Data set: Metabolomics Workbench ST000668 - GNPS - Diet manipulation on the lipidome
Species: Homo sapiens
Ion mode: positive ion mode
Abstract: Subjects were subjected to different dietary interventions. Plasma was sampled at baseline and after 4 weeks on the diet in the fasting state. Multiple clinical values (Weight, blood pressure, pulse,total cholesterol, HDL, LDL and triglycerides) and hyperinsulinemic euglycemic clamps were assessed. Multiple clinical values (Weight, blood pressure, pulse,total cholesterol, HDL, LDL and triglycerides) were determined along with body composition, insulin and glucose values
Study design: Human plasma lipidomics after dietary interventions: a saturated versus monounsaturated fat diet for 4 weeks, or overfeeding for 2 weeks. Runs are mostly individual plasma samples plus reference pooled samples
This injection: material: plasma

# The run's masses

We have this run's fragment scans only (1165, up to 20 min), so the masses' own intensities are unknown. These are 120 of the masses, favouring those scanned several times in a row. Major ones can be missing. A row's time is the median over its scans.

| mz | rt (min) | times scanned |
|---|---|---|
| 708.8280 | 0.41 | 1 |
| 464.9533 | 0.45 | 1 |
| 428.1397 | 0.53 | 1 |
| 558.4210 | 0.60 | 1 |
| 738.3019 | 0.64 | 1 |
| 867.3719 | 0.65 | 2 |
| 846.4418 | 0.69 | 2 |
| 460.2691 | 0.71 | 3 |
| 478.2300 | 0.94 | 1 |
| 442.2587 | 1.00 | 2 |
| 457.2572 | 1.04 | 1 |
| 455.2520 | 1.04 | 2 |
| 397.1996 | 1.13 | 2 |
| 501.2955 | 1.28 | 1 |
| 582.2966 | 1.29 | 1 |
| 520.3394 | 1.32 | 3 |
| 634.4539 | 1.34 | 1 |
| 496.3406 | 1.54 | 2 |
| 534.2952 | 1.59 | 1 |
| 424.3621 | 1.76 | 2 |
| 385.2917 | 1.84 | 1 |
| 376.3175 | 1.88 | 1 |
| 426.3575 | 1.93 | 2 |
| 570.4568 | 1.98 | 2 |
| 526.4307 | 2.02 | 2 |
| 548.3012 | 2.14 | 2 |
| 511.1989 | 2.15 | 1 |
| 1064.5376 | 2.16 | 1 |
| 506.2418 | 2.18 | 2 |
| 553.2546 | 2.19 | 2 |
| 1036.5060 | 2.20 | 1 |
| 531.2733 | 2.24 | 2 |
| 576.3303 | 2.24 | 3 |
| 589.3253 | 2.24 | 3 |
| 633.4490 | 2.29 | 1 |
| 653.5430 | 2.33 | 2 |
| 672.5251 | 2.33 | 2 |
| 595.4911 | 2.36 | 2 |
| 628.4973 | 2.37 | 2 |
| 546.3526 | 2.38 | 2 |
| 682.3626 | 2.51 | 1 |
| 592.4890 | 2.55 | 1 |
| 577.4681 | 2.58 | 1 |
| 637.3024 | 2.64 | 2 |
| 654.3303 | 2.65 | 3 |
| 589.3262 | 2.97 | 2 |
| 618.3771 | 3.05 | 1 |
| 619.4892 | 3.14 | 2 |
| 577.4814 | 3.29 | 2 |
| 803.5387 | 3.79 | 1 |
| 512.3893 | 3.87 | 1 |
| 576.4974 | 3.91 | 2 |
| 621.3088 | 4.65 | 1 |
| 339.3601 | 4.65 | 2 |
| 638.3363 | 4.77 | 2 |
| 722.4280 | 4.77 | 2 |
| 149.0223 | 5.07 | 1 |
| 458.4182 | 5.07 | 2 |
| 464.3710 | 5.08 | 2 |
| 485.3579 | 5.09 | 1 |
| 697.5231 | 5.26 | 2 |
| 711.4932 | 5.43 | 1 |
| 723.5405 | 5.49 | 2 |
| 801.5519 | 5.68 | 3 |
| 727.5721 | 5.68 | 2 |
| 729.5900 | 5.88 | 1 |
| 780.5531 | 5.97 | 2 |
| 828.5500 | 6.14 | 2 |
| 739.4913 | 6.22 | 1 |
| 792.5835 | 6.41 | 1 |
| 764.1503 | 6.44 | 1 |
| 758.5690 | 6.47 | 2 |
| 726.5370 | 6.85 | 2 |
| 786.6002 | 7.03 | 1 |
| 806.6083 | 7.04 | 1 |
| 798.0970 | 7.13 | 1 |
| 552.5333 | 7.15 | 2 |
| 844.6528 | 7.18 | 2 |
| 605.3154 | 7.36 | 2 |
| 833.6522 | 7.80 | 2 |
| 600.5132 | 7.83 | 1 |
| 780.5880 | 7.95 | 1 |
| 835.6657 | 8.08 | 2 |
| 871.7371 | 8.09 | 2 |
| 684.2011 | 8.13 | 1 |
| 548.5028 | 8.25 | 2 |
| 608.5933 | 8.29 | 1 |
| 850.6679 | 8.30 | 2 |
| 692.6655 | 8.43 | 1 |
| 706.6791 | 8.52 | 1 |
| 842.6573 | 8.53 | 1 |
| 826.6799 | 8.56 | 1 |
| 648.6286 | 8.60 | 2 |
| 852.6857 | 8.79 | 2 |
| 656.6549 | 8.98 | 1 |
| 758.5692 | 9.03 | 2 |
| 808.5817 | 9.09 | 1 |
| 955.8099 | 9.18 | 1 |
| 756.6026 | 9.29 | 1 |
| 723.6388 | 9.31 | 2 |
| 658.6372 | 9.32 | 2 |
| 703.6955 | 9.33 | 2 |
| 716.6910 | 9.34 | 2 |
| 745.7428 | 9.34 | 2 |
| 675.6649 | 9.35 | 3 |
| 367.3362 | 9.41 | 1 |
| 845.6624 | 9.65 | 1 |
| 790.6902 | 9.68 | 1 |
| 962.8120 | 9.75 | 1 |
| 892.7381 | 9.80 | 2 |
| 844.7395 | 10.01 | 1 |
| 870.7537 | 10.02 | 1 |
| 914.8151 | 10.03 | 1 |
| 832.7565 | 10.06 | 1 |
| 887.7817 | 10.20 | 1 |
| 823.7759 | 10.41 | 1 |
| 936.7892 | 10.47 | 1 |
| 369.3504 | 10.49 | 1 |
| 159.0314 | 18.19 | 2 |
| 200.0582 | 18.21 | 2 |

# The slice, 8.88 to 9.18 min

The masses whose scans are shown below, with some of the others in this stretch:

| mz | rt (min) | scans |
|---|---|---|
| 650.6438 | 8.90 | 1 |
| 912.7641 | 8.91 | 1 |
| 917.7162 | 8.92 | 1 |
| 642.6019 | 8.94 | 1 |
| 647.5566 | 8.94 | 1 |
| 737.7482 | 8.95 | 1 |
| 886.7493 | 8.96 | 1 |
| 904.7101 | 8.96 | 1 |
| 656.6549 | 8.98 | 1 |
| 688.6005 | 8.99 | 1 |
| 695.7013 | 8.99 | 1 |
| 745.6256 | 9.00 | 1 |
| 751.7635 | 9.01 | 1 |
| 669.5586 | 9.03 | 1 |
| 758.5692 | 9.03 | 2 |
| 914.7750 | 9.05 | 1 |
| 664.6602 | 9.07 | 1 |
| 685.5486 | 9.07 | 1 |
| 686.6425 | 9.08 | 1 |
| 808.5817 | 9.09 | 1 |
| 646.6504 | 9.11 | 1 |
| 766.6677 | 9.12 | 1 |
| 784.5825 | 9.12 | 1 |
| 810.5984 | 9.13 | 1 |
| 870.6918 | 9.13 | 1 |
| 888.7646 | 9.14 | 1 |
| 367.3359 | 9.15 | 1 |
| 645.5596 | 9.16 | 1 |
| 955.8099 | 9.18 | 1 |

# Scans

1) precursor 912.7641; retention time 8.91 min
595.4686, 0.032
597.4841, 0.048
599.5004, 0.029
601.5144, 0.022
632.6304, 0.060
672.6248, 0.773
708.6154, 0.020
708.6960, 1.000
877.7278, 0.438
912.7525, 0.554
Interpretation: Tentative composition C57H102NO7+. A better scan would help confirm this.

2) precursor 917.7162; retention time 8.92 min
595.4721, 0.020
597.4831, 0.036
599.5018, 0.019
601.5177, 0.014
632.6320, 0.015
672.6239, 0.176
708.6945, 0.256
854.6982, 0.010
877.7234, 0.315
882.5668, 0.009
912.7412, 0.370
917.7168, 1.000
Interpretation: Tentative composition C57H98NaO7+. This ion alone may not settle the call.

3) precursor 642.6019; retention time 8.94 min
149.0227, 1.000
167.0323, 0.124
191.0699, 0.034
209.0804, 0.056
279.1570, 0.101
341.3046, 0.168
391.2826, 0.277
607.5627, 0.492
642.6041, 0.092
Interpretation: Ion formula C39H80NO5+; adduct and structure open.

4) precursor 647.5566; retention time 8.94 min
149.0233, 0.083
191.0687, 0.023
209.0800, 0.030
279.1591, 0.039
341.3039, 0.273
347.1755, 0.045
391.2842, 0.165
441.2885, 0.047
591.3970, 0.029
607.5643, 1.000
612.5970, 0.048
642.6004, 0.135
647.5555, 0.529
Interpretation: Tentative composition C39H76NaO5+.

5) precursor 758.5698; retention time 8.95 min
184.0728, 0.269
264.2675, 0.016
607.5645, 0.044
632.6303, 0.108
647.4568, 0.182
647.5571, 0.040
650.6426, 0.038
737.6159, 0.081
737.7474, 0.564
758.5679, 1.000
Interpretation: Ion C42H81NO8P+, likely [M+H]+ of C42H80NO8P; structure open.

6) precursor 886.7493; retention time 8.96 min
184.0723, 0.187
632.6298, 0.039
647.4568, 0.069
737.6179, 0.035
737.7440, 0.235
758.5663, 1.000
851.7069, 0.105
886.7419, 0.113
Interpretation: Tentative composition C55H100NO7+. A better scan would help confirm this. Much of the strong signal is not assigned to this ion.

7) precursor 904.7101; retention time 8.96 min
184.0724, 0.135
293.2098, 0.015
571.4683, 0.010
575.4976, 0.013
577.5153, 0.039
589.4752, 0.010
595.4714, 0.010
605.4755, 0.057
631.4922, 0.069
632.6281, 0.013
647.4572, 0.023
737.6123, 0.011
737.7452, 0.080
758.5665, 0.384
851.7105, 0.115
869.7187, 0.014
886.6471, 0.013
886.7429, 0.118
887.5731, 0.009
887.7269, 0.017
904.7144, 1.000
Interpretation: Tentative composition C54H99NO7P+.

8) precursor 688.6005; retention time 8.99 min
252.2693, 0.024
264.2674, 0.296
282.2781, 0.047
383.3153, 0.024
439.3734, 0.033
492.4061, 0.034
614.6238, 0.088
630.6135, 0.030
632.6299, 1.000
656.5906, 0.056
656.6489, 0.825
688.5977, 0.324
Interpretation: Tentative composition C42H83KNO3+. This ion alone may not settle the call.

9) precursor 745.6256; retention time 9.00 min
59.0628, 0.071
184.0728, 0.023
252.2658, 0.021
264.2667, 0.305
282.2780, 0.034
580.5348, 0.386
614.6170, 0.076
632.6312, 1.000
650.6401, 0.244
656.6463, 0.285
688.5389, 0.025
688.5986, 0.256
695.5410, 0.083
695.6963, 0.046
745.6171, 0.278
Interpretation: Tentative composition C42H86N2O6P+. A better scan would help confirm this.

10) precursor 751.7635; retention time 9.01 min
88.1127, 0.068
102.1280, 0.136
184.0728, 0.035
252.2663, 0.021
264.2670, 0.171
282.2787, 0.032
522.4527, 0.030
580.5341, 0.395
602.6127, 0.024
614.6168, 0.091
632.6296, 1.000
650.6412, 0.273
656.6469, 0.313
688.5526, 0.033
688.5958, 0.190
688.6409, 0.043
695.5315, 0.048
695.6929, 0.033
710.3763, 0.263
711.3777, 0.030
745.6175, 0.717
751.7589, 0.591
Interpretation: Low-mass fragments fit 102.1280 C6H16N+, 88.1127 C5H14N+.

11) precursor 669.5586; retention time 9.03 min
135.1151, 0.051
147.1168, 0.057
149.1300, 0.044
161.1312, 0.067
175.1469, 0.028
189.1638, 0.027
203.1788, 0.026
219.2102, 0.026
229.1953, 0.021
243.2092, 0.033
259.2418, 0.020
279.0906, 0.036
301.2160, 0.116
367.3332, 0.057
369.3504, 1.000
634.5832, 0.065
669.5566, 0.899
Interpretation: Tentatively CC(C=CC1=C(C)CCCC1(C)C)=CC=CC(C)=CC(=O)OC1CCC2(C)C(=CCC3C2CCC2(C)C(C(C)CCCC(C)C)CCC32)C1 or a related isomer (C47H72O2, [M+H]+).
Possible structures for C47H72O2 [M+H]+ (probability): CC(C=CC1=C(C)CCCC1(C)C)=CC=CC(C)=CC(=O)OC1CCC2(C)C(=CCC3C2CCC2(C)C(C(C)CCCC(C)C)CCC32)C1 0.26; CC(C=CC1=C(C)CCCC1(C)C)=CC=CC(C)=CC(=O)OC1CCC2(C)C(=CCC3C4CC(C(C)CCCC(C)C)CC4(C)CCC32)C1 0.11; not listed 0.63

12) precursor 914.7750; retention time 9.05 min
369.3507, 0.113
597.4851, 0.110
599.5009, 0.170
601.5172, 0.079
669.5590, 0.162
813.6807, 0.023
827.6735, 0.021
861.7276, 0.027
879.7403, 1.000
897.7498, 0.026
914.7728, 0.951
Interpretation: Tentative composition C57H104NO7+.

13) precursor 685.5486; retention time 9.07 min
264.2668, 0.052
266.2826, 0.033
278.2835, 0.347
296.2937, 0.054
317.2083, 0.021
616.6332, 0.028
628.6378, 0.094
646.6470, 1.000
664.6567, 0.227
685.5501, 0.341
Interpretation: Tentative composition C45H74NaO3+. A better scan would help confirm this. Much of the strong signal is not assigned to this ion.

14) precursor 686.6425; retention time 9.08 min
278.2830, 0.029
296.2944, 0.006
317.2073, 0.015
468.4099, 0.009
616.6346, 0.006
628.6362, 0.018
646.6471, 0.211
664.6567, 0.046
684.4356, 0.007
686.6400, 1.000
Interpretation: Probably Cer 43:1;O2, C43H85NO3, as [M+Na]+. This ion alone may not settle the call.

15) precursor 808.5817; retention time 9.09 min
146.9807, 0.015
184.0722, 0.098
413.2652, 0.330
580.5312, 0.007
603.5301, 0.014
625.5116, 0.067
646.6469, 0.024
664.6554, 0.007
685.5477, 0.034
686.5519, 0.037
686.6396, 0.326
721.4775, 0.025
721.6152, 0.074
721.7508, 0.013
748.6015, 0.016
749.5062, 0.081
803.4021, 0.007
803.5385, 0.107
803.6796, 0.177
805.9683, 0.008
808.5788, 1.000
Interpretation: Tentative composition C44H84NNaO8P+.

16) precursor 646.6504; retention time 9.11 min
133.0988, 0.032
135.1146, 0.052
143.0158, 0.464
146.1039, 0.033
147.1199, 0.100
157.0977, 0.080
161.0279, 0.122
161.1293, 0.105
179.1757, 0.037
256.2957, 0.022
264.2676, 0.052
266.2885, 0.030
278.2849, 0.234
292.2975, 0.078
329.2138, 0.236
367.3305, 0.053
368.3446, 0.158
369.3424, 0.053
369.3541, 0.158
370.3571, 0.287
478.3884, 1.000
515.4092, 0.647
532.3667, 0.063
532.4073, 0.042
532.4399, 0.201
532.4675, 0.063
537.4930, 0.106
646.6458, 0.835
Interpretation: Tentative composition C43H84NO2+. Much of the strong signal is not assigned to this ion.

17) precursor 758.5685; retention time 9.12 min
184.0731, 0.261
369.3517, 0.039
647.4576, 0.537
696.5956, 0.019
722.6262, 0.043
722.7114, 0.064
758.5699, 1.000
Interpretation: Ion formula C42H81NO8P+; adduct and structure open. A better scan would help confirm this.

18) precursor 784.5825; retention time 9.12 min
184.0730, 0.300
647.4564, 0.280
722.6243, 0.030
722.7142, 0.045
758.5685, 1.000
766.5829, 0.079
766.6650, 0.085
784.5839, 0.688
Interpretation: Ion C44H83NO8P+, likely [M+H]+ of C44H82NO8P; structure open.

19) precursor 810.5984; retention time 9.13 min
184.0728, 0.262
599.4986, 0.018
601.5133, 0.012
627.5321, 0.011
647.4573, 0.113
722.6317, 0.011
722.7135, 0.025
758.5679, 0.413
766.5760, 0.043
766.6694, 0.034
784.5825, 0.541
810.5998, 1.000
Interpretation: Lipid PC 38:4 (C46H84NO8P, [M+H]+); chains and positions are not fixed.

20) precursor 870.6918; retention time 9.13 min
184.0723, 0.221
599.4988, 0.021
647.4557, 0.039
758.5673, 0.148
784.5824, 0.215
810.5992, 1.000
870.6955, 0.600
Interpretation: Tentative composition C50H97NO8P+.

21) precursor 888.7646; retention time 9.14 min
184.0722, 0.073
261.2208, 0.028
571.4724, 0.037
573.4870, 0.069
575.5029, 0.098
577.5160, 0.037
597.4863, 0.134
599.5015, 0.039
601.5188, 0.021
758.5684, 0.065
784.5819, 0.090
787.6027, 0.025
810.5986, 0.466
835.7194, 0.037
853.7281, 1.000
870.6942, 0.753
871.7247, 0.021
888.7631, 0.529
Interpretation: Ion formula C55H102NO7+; adduct and structure open. A better scan would help confirm this.

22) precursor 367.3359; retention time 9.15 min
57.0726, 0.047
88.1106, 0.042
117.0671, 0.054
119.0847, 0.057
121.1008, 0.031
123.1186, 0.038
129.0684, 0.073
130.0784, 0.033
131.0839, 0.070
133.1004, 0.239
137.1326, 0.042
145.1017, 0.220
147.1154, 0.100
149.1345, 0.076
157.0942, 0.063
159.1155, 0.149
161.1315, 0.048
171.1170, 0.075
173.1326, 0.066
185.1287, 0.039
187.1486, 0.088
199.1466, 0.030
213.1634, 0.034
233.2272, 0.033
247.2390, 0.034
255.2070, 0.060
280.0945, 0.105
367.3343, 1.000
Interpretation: Ion formula C27H43+; adduct and structure open. Likely class: Steroids and steroid derivatives.

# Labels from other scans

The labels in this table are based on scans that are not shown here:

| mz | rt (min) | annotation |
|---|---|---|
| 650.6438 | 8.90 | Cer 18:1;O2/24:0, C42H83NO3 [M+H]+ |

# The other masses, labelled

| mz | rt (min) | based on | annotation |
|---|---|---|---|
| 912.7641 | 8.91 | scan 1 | tentatively C57H102NO7+ |
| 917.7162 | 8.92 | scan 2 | tentatively C57H98NaO7+ |
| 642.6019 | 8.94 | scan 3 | probably C39H80NO5+ |
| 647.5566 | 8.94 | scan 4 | tentatively C39H76NaO5+ |
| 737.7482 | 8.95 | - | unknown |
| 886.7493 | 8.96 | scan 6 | tentatively C55H100NO7+ (the spectrum may be mixed) |
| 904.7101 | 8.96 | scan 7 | tentatively C54H99NO7P+ |
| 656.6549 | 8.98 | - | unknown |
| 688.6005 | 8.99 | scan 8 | tentatively C42H83KNO3+ |
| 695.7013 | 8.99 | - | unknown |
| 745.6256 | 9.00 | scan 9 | tentatively C42H86N2O6P+ |
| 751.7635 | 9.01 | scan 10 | unknown |
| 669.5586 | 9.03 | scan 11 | tentatively CC(C=CC1=C(C)CCCC1(C)C)=CC=CC(C)=CC(=O)OC1CCC2(C)C(=CCC3C2CCC2(C)C(C(C)CCCC(C)C)CCC32)C1 or an isomer, C47H72O2 [M+H]+ |
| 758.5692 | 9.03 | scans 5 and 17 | probably C42H80NO8P [M+H]+ |
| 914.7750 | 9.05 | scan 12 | tentatively C57H104NO7+ |
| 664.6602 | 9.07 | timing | probably [M+H]+ of the molecule that gives 686.6425 (likely Cer 43:1;O2) |
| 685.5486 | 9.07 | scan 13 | tentatively C45H74NaO3+ (the spectrum may be mixed) |
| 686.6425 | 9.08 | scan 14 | likely Cer 43:1;O2, C43H85NO3 [M+Na]+ |
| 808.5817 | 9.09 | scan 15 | tentatively C44H84NNaO8P+ |
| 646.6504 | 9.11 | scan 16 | tentatively C43H84NO2+ (the spectrum may be mixed) |
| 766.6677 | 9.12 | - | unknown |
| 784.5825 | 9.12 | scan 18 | probably C44H82NO8P [M+H]+ |
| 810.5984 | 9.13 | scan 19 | PC 38:4, C46H84NO8P [M+H]+ |
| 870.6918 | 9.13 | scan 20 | tentatively C50H97NO8P+ |
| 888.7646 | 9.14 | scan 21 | probably C55H102NO7+ |
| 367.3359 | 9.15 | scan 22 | C27H43+ |
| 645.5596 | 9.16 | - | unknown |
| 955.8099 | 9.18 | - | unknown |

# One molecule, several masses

- At 9.08 min, 2 masses probably come from one molecule, likely Cer 43:1;O2 (C43H85NO3): 686.6425 [M+Na]+ and 664.6602 [M+H]+.